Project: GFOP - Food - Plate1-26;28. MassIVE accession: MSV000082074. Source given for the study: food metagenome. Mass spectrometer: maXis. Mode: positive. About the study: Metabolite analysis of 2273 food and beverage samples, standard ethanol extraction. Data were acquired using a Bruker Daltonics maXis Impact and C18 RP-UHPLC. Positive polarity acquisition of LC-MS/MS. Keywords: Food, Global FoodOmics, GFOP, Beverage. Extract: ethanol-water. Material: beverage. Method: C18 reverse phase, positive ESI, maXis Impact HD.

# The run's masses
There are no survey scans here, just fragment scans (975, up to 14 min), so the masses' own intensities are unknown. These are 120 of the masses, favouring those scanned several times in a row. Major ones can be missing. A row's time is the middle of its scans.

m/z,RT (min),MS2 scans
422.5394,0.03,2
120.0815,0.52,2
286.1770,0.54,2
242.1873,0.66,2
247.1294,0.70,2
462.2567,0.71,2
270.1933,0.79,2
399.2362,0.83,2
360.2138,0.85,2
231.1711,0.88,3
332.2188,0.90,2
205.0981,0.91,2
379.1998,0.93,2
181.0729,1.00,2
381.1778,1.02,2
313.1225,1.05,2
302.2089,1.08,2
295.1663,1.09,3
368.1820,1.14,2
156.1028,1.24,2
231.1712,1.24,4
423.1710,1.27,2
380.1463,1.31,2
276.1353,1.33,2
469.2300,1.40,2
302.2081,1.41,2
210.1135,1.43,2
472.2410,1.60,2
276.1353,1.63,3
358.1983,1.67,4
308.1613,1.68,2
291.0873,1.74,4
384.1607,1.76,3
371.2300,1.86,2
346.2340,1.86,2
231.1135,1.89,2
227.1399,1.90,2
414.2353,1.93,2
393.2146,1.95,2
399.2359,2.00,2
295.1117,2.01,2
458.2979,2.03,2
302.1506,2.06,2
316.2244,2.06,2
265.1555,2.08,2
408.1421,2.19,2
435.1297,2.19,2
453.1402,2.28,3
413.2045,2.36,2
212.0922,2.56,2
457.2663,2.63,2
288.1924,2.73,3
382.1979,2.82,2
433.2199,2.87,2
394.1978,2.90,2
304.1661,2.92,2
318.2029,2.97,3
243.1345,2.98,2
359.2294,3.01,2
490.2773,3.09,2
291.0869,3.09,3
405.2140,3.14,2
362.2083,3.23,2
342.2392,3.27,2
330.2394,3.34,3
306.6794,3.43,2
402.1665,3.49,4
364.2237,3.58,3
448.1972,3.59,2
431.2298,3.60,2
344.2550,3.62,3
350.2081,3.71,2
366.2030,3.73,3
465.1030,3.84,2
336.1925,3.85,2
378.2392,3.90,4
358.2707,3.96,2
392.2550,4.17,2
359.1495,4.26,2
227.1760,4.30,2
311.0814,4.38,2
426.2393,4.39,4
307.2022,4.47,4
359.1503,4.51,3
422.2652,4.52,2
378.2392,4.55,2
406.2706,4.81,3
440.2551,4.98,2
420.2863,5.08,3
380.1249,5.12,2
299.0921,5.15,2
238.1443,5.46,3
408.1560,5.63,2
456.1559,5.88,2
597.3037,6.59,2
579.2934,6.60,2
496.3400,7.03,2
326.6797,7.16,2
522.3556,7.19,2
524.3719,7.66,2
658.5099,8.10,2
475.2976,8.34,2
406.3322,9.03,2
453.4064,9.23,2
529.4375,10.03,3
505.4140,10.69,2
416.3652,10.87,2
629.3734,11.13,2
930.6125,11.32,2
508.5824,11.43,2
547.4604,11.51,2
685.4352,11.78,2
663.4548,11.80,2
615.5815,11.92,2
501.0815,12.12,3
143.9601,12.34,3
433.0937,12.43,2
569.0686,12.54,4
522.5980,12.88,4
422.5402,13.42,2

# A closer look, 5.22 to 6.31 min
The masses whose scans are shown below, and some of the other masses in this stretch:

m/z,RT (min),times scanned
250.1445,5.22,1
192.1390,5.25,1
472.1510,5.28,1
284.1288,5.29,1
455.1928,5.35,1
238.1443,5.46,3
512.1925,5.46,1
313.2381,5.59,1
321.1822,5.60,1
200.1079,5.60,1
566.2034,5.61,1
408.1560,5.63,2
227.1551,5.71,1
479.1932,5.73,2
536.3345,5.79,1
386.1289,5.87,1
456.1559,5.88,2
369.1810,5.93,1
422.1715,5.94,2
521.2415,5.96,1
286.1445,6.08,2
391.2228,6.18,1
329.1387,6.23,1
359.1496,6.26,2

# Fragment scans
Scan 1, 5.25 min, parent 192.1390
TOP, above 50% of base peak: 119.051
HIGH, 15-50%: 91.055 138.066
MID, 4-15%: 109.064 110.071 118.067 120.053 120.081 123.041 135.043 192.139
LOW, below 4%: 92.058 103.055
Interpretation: Composition C12H18NO+; not identified further. This scan alone may not settle the call. Much of the strong signal is not assigned to this ion.

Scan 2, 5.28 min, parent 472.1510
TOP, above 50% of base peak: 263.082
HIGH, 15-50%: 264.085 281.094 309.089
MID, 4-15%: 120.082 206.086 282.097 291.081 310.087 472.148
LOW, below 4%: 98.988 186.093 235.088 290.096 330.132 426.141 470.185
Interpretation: C26H22N3O6+; most likely C26H21N3O6 as [M+H]+. No structure assigned. Confidence 0.91.
Peak formulas, by exact mass: m/z 472.148 C26H22N3O6+ precursor | m/z 310.087 C21H12NO2+ | m/z 309.089 C17H13N2O4+ | m/z 281.094 C16H13N2O3+ | m/z 263.082 C16H11N2O2+
Chance of each structure for C26H21N3O6 [M+H]+: O=C(NC(Cc1ccc(O)cc1)C(=O)O)c1cc2c([nH]c3ccccc32)c(-c2ccc(CO)o2)n1 (in silico) 0.21 | other 0.79

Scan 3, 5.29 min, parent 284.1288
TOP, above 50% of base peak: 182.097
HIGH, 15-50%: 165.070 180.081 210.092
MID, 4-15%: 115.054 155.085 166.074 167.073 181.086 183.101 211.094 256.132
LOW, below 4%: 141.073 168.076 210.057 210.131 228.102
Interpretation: C17H18NO3+; most likely C17H17NO3 as [M+H]+. No structure assigned. Confidence 0.97.
Peak formulas, by exact mass: m/z 210.092 C14H12NO+ (C3H6O2 lost) | m/z 182.097 C13H12N+ | m/z 180.081 C13H10N+ | m/z 165.070 C13H9+ | m/z 115.054 C9H7+

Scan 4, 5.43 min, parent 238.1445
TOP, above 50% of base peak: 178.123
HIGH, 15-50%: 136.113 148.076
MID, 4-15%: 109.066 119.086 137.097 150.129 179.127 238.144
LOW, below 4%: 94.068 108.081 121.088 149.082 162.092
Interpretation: C13H20NO3+; most likely C13H19NO3 as [M+H]+. No structure assigned. Confidence 0.86.
Peak formulas, by exact mass: m/z 238.144 C13H20NO3+ precursor | m/z 178.123 C11H16NO+ (C2H4O2 lost) | m/z 150.129 C10H16N+ (C3H4O3 lost) | m/z 148.076 C9H10NO+ (C4H10O2 lost) | m/z 137.097 C9H13O+ | m/z 136.113 C9H14N+ | m/z 119.086 C9H11+ | m/z 109.066 C7H9O+

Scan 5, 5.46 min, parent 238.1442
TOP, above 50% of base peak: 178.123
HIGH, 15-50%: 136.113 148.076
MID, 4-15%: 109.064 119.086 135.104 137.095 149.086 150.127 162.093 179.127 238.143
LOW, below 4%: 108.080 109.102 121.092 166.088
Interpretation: C13H20NO3+; most likely C13H19NO3 as [M+H]+. No structure assigned. Confidence 0.85.
Peak formulas, by exact mass: m/z 238.143 C13H20NO3+ precursor | m/z 178.123 C11H16NO+ (C2H4O2 lost) | m/z 162.093 C10H12NO+ (C3H8O2 lost) | m/z 148.076 C9H10NO+ (C4H10O2 lost) | m/z 136.113 C9H14N+ | m/z 119.086 C9H11+

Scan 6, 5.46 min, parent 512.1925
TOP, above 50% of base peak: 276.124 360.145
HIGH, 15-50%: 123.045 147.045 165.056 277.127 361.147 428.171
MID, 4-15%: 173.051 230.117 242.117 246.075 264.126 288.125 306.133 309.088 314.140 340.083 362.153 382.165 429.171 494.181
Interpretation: Tentative composition C27H30NO9+. Confidence 0.57.
Peak formulas, by exact mass: m/z 494.181 C27H28NO8+ (H2O lost) | m/z 428.171 C23H26NO7+ (C4H4O2 lost) | m/z 382.165 C22H24NO5+ | m/z 360.145 C19H22NO6+ | m/z 340.083 C18H14NO6+ | m/z 314.140 C18H20NO4+ | m/z 288.125 C16H18NO4+ | m/z 276.124 C15H18NO4+ | m/z 264.126 C14H18NO4+ | m/z 242.117 C15H16NO2+ | m/z 230.117 C14H16NO2+ | m/z 165.056 C9H9O3+ | m/z 147.045 C9H7O2+ | m/z 123.045 C7H7O2+

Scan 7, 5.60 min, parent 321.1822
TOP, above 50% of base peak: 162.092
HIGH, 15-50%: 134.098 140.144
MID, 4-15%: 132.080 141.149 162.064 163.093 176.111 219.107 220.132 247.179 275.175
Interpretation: C17H25N2O4+; most likely C17H24N2O4 as [M+H]+. No structure assigned. Confidence 0.90. Likely class: Carboxylic acids and derivatives.
Peak formulas, by exact mass: m/z 275.175 C16H23N2O2+ (CH2O2 lost) | m/z 162.092 C10H12NO+ | m/z 140.144 C9H18N+ | m/z 134.098 C9H12N+

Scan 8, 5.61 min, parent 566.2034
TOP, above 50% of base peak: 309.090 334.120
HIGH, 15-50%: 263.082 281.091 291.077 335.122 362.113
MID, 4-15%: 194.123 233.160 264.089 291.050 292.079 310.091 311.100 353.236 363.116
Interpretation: Tentative composition C31H28N5O6+. Confidence 0.51.
Peak formulas, by exact mass: m/z 334.120 C19H16N3O3+ | m/z 311.100 C12H15N4O6+ | m/z 309.090 C17H13N2O4+ | m/z 291.077 C17H11N2O3+ | m/z 263.082 C16H11N2O2+
Chance of each structure for C31H27N5O6 [M+H]+: COc1cccc(-c2cc(CNC(=O)c3cc4cc(c3)-n3ccnc3-c3ccc(OC)c(c3)OCC(=O)NC4)on2)c1 0.13 | other 0.87

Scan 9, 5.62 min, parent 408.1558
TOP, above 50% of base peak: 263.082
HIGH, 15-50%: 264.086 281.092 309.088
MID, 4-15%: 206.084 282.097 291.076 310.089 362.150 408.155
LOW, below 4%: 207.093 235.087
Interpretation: C22H22N3O5+; most likely C22H21N3O5 as [M+H]+. No structure assigned. Confidence 0.94.
Peak formulas, by exact mass: m/z 408.155 C22H22N3O5+ precursor | m/z 362.150 C21H20N3O3+ (CH2O2 lost) | m/z 309.088 C17H13N2O4+ (C5H9NO lost) | m/z 281.092 C16H13N2O3+ | m/z 263.082 C16H11N2O2+
Chance of each structure for C22H21N3O5 [M+H]+: CC(C)C(NC(=O)c1cc2c([nH]c3ccccc32)c(-c2ccc(CO)o2)n1)C(=O)O (in silico) 0.23 | other 0.77

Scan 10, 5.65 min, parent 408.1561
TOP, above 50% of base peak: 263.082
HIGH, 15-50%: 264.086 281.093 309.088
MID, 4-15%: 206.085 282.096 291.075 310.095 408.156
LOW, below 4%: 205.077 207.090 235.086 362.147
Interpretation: C22H22N3O5+; most likely C22H21N3O5 as [M+H]+. No structure assigned. Confidence 0.94.
Peak formulas, by exact mass: m/z 408.156 C22H22N3O5+ precursor | m/z 309.088 C17H13N2O4+ (C5H9NO lost) | m/z 281.093 C16H13N2O3+ | m/z 263.082 C16H11N2O2+
Chance of each structure for C22H21N3O5 [M+H]+: CC(C)C(NC(=O)c1cc2c([nH]c3ccccc32)c(-c2ccc(CO)o2)n1)C(=O)O (in silico) 0.23 | other 0.77

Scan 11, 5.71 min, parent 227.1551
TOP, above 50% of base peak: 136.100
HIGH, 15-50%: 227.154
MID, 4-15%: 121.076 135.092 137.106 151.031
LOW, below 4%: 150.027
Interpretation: C15H19N2+; most likely C15H18N2 as [M+H]+. No structure assigned. Confidence 0.99.
Peak formulas, by exact mass: m/z 227.154 C15H19N2+ precursor | m/z 136.100 C8H12N2+• | m/z 135.092 C8H11N2+ (C7H8 lost) | m/z 121.076 C7H9N2+
Chance of each structure for C15H18N2 [M+H]+: 2,3,5-trimethyl-6-(2-phenylethyl)pyrazine, Cc1nc(C)c(CCc2ccccc2)nc1C 0.35 | other 0.65

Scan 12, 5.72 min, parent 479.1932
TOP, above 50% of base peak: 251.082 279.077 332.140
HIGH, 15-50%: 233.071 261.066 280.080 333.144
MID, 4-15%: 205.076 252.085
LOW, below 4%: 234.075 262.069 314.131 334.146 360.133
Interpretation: C25H27N4O6+; most likely C25H26N4O6 as [M+H]+. No structure assigned. Confidence 0.98.
Peak formulas, by exact mass: m/z 332.140 C20H18N3O2+ | m/z 279.077 C16H11N2O3+ | m/z 261.066 C16H9N2O2+ | m/z 251.082 C15H11N2O2+ | m/z 233.071 C15H9N2O+ | m/z 205.076 C14H9N2+

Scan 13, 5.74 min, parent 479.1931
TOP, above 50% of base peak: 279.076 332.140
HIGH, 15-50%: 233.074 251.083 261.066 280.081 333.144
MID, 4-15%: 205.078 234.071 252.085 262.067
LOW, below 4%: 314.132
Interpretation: C25H27N4O6+; most likely C25H26N4O6 as [M+H]+. No structure assigned. Confidence 0.98.
Peak formulas, by exact mass: m/z 332.140 C20H18N3O2+ | m/z 279.076 C16H11N2O3+ | m/z 261.066 C16H9N2O2+ | m/z 251.083 C15H11N2O2+

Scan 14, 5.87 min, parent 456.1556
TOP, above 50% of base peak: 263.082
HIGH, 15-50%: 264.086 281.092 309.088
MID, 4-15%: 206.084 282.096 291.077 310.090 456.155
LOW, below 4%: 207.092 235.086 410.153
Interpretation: C26H22N3O5+; most likely C26H21N3O5 as [M+H]+. No structure assigned. Confidence 0.92.
Peak formulas, by exact mass: m/z 456.155 C26H22N3O5+ precursor | m/z 309.088 C17H13N2O4+ | m/z 291.077 C17H11N2O3+ | m/z 281.092 C16H13N2O3+ | m/z 263.082 C16H11N2O2+
Chance of each structure for C26H21N3O5 [M+H]+: O=C(NC(Cc1ccccc1)C(=O)O)c1cc2c([nH]c3ccccc32)c(-c2ccc(CO)o2)n1 (in silico) 0.21 | other 0.79

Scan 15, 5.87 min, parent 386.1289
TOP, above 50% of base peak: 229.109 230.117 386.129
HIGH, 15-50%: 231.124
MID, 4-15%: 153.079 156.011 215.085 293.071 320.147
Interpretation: C18H20N5O3S+; most likely C18H19N5O3S as [M+H]+. No structure assigned. Confidence 0.98. Likely class: Benzene and substituted derivatives.
Peak formulas, by exact mass: m/z 386.129 C18H20N5O3S+ precursor | m/z 293.071 C12H13N4O3S+ (C6H7N lost) | m/z 229.109 C12H13N4O+ | m/z 215.085 C9H15N2O2S+ | m/z 156.011 C4H4N4OS+•
Chance of each structure for C18H19N5O3S [M+H]+: Nc1ccc(S(=O)(=O)Nc2nc3ccccc3nc2N2CCOCC2)cc1 0.11 | other 0.89

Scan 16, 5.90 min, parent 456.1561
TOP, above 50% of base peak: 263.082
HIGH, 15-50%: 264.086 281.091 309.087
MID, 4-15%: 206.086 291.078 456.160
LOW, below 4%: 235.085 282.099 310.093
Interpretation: C26H22N3O5+; most likely C26H21N3O5 as [M+H]+. No structure assigned. Confidence 0.92.
Peak formulas, by exact mass: m/z 456.160 C26H22N3O5+ precursor | m/z 309.087 C17H13N2O4+ | m/z 291.078 C17H11N2O3+ | m/z 263.082 C16H11N2O2+
Chance of each structure for C26H21N3O5 [M+H]+: O=C(NC(Cc1ccccc1)C(=O)O)c1cc2c([nH]c3ccccc32)c(-c2ccc(CO)o2)n1 (in silico) 0.21 | other 0.79

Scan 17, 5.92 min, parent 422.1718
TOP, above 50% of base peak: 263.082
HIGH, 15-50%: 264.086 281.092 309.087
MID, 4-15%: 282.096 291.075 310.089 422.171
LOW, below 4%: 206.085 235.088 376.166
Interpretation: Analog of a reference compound (CC(C)CC(NC(=O)c1cc(-c2ccccn2)nc2ccccc12)C(=O)O); mass difference +58.0055, +C2H2O2. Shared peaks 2, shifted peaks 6. So [M+H]+ of C23H23N3O5. The scaffold is a hypothesis.
Peak formulas, by exact mass: m/z 422.171 C23H24N3O5+ precursor | m/z 376.166 C22H22N3O3+ (CH2O2 lost) | m/z 309.087 C17H13N2O4+ | m/z 281.092 C16H13N2O3+ | m/z 263.082 C16H11N2O2+ | m/z 235.088 C15H11N2O+

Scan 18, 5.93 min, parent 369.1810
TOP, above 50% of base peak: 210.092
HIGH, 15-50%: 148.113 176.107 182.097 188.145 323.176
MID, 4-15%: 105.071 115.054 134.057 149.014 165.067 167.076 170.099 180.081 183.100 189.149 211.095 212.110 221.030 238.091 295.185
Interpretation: C21H25N2O4+; most likely C21H24N2O4 as [M+H]+. No structure assigned. Confidence 0.95. Likely class: Carboxylic acids and derivatives.
Peak formulas, by exact mass: m/z 323.176 C20H23N2O2+ (CH2O2 lost) | m/z 210.092 C14H12NO+ | m/z 188.145 C13H18N+ | m/z 182.097 C13H12N+ | m/z 180.081 C13H10N+ | m/z 176.107 C11H14NO+ | m/z 165.067 C8H9N2O2+ | m/z 148.113 C10H14N+ | m/z 115.054 C9H7+ | m/z 105.071 C8H9+

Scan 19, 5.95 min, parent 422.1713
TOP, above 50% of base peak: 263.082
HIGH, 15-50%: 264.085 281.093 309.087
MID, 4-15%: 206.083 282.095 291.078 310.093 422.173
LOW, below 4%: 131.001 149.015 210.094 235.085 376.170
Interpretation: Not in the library, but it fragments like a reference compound (CC(C)CC(NC(=O)c1cc(-c2ccccn2)nc2ccccc12)C(=O)O) offset by +58.0055 = +C2H2O2. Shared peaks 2, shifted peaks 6. So [M+H]+ of C23H23N3O5. Treat the relationship as a lead only.
Peak formulas, by exact mass: m/z 422.173 C23H24N3O5+ precursor | m/z 309.087 C17H13N2O4+ | m/z 291.078 C17H11N2O3+ | m/z 281.093 C16H13N2O3+ | m/z 263.082 C16H11N2O2+ | m/z 206.083 C11H12NO3+

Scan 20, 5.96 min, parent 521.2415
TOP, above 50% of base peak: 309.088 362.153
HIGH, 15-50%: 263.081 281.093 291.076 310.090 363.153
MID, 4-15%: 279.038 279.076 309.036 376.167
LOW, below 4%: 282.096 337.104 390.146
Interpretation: C28H33N4O6+; most likely C28H32N4O6 as [M+H]+. No structure assigned. Confidence 0.97. Likely class: Carboxylic acids and derivatives.
Peak formulas, by exact mass: m/z 376.167 C22H22N3O3+ | m/z 363.153 C25H19N2O+ | m/z 309.088 C17H13N2O4+ | m/z 281.093 C16H13N2O3+ | m/z 279.038 C10H7N4O6+ | m/z 263.081 C13H13NO5+•

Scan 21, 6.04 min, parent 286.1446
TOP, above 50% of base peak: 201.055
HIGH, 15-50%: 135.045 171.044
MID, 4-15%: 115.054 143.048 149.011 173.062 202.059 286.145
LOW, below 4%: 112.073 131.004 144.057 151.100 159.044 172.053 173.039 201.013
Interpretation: Neutral formula C17H19NO3 ([M+H]+); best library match Piperine, SMILES C1CCN(C(=O)C=CC=Cc2ccc3c(c2)OCO3)CC1. Stereochemistry is not determined. Belongs to Alkaloids and derivatives.
Peak formulas, by exact mass: m/z 286.145 C17H20NO3+ precursor | m/z 201.055 C12H9O3+ (C5H11N lost) | m/z 173.062 C11H9O2+ | m/z 171.044 C11H7O2+ | m/z 159.044 C10H7O2+ | m/z 135.045 C8H7O2+ | m/z 115.054 C9H7+

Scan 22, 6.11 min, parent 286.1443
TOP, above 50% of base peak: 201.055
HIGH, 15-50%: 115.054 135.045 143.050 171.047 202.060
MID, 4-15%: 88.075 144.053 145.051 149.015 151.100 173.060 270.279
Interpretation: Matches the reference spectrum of Piperine. Formula C17H19NO3, ion [M+H]+, structure O=C(C=CC=Cc1ccc2c(c1)OCO2)N1CCCCC1. Compound class: Alkaloids and derivatives.
Peak formulas, by exact mass: m/z 201.055 C12H9O3+ (C5H11N lost) | m/z 173.060 C11H9O2+ | m/z 143.050 C10H7O+ | m/z 135.045 C8H7O2+ | m/z 115.054 C9H7+

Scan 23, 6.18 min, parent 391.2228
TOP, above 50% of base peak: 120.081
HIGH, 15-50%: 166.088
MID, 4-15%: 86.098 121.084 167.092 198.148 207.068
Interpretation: C21H31N2O5+; most likely C21H30N2O5 as [M+H]+. No structure assigned. Confidence 0.96. Likely class: Carboxylic acids and derivatives.
Peak formulas, by exact mass: m/z 166.088 C9H12NO2+ | m/z 86.098 C5H12N+
Chance of each structure for C21H30N2O5 [M+H]+: CC(C)CC(=O)C(=O)NC(CC(C)C)C(=O)NC(Cc1ccccc1)C(=O)O (in silico) 0.09 | CCC(C)C(=O)C(=O)NC(CC(C)C)C(=O)NC(Cc1ccccc1)C(=O)O (in silico) 0.03 | other 0.88

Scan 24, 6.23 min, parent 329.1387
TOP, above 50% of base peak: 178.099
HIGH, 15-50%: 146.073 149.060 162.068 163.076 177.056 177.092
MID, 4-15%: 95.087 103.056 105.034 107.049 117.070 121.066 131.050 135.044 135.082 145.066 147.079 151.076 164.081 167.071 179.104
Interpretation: Composition C19H21O5+; not identified further. Confidence 0.99.
Peak formulas, by exact mass: m/z 178.099 C11H14O2+• | m/z 177.092 C11H13O2+ | m/z 177.056 C10H9O3+ | m/z 167.071 C9H11O3+ | m/z 163.076 C10H11O2+ | m/z 162.068 C10H10O2+• | m/z 151.076 C9H11O2+ | m/z 149.060 C9H9O2+ | m/z 146.073 C10H10O+• | m/z 145.066 C10H9O+ | m/z 135.082 C9H11O+ | m/z 131.050 C9H7O+ | m/z 121.066 C8H9O+ | m/z 117.070 C9H9+ | m/z 107.049 C7H7O+ | m/z 105.034 C7H5O+ | m/z 95.087 C7H11+
Chance of each structure: Kadsurenin M, COc1ccc(C2Oc3c(OC)cc(C=O)cc3C2C)cc1OC as [M+H]+ 0.05 | COc1ccc(C2Oc3cc(C(C)=O)ccc3OC2C)cc1OC as [M+H]+ (in silico) 0.04 | COc1ccc(C(O)C(C)Oc2ccc(C=O)cc2OC)cc1OC as [M+H-H2O]+ (in silico) 0.03 | other 0.88

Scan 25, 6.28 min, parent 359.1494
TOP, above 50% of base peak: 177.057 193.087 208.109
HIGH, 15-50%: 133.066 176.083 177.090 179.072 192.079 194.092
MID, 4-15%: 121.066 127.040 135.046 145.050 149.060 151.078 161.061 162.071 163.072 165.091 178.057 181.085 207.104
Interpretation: C20H23O6+; most likely C20H22O6 as [M+H]+. No structure assigned. Confidence 0.75.
Peak formulas, by exact mass: m/z 208.109 C12H16O3+• | m/z 193.087 C11H13O3+ | m/z 192.079 C11H12O3+• | m/z 179.072 C10H11O3+ | m/z 176.083 C11H12O2+• | m/z 165.091 C10H13O2+ | m/z 161.061 C10H9O2+ | m/z 149.060 C9H9O2+ | m/z 145.050 C6H9O4+ | m/z 135.046 C8H7O2+ | m/z 133.066 C9H9O+ | m/z 127.040 C6H7O3+ | m/z 121.066 C8H9O+
Chance of each structure for C20H22O6 [M+H]+: COc1cc(C2Oc3cc(C(C)=O)ccc3OC2C)cc(OC)c1OC (in silico) 0.15 | other 0.85

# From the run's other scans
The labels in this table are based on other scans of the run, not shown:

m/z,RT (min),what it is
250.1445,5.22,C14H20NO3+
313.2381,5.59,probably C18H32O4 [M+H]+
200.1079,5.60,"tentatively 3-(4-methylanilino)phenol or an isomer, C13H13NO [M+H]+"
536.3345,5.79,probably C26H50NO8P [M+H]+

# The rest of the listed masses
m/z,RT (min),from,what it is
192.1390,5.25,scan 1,probably C12H18NO+ (the spectrum may be mixed)
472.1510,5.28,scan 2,probably C26H21N3O6 [M+H]+
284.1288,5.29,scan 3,probably C17H17NO3 [M+H]+
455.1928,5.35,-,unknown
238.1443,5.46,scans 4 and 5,probably C13H19NO3 [M+H]+
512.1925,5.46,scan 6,tentatively C27H30NO9+
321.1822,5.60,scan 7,probably C17H24N2O4 [M+H]+
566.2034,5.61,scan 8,tentatively C31H28N5O6+
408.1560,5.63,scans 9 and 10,probably C22H21N3O5 [M+H]+
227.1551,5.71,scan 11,probably C15H18N2 [M+H]+
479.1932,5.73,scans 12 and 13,probably C25H26N4O6 [M+H]+
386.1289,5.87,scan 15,probably C18H19N5O3S [M+H]+
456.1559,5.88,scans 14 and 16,probably C26H21N3O5 [M+H]+
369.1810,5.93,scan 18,probably C21H24N2O4 [M+H]+
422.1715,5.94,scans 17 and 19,probably C23H23N3O5 [M+H]+
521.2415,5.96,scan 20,probably C28H32N4O6 [M+H]+
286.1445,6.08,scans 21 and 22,"putatively Piperine, C17H19NO3 [M+H]+"
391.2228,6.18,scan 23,probably C21H30N2O5 [M+H]+
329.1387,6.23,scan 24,C19H21O5+
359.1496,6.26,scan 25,probably C20H22O6 [M+H]+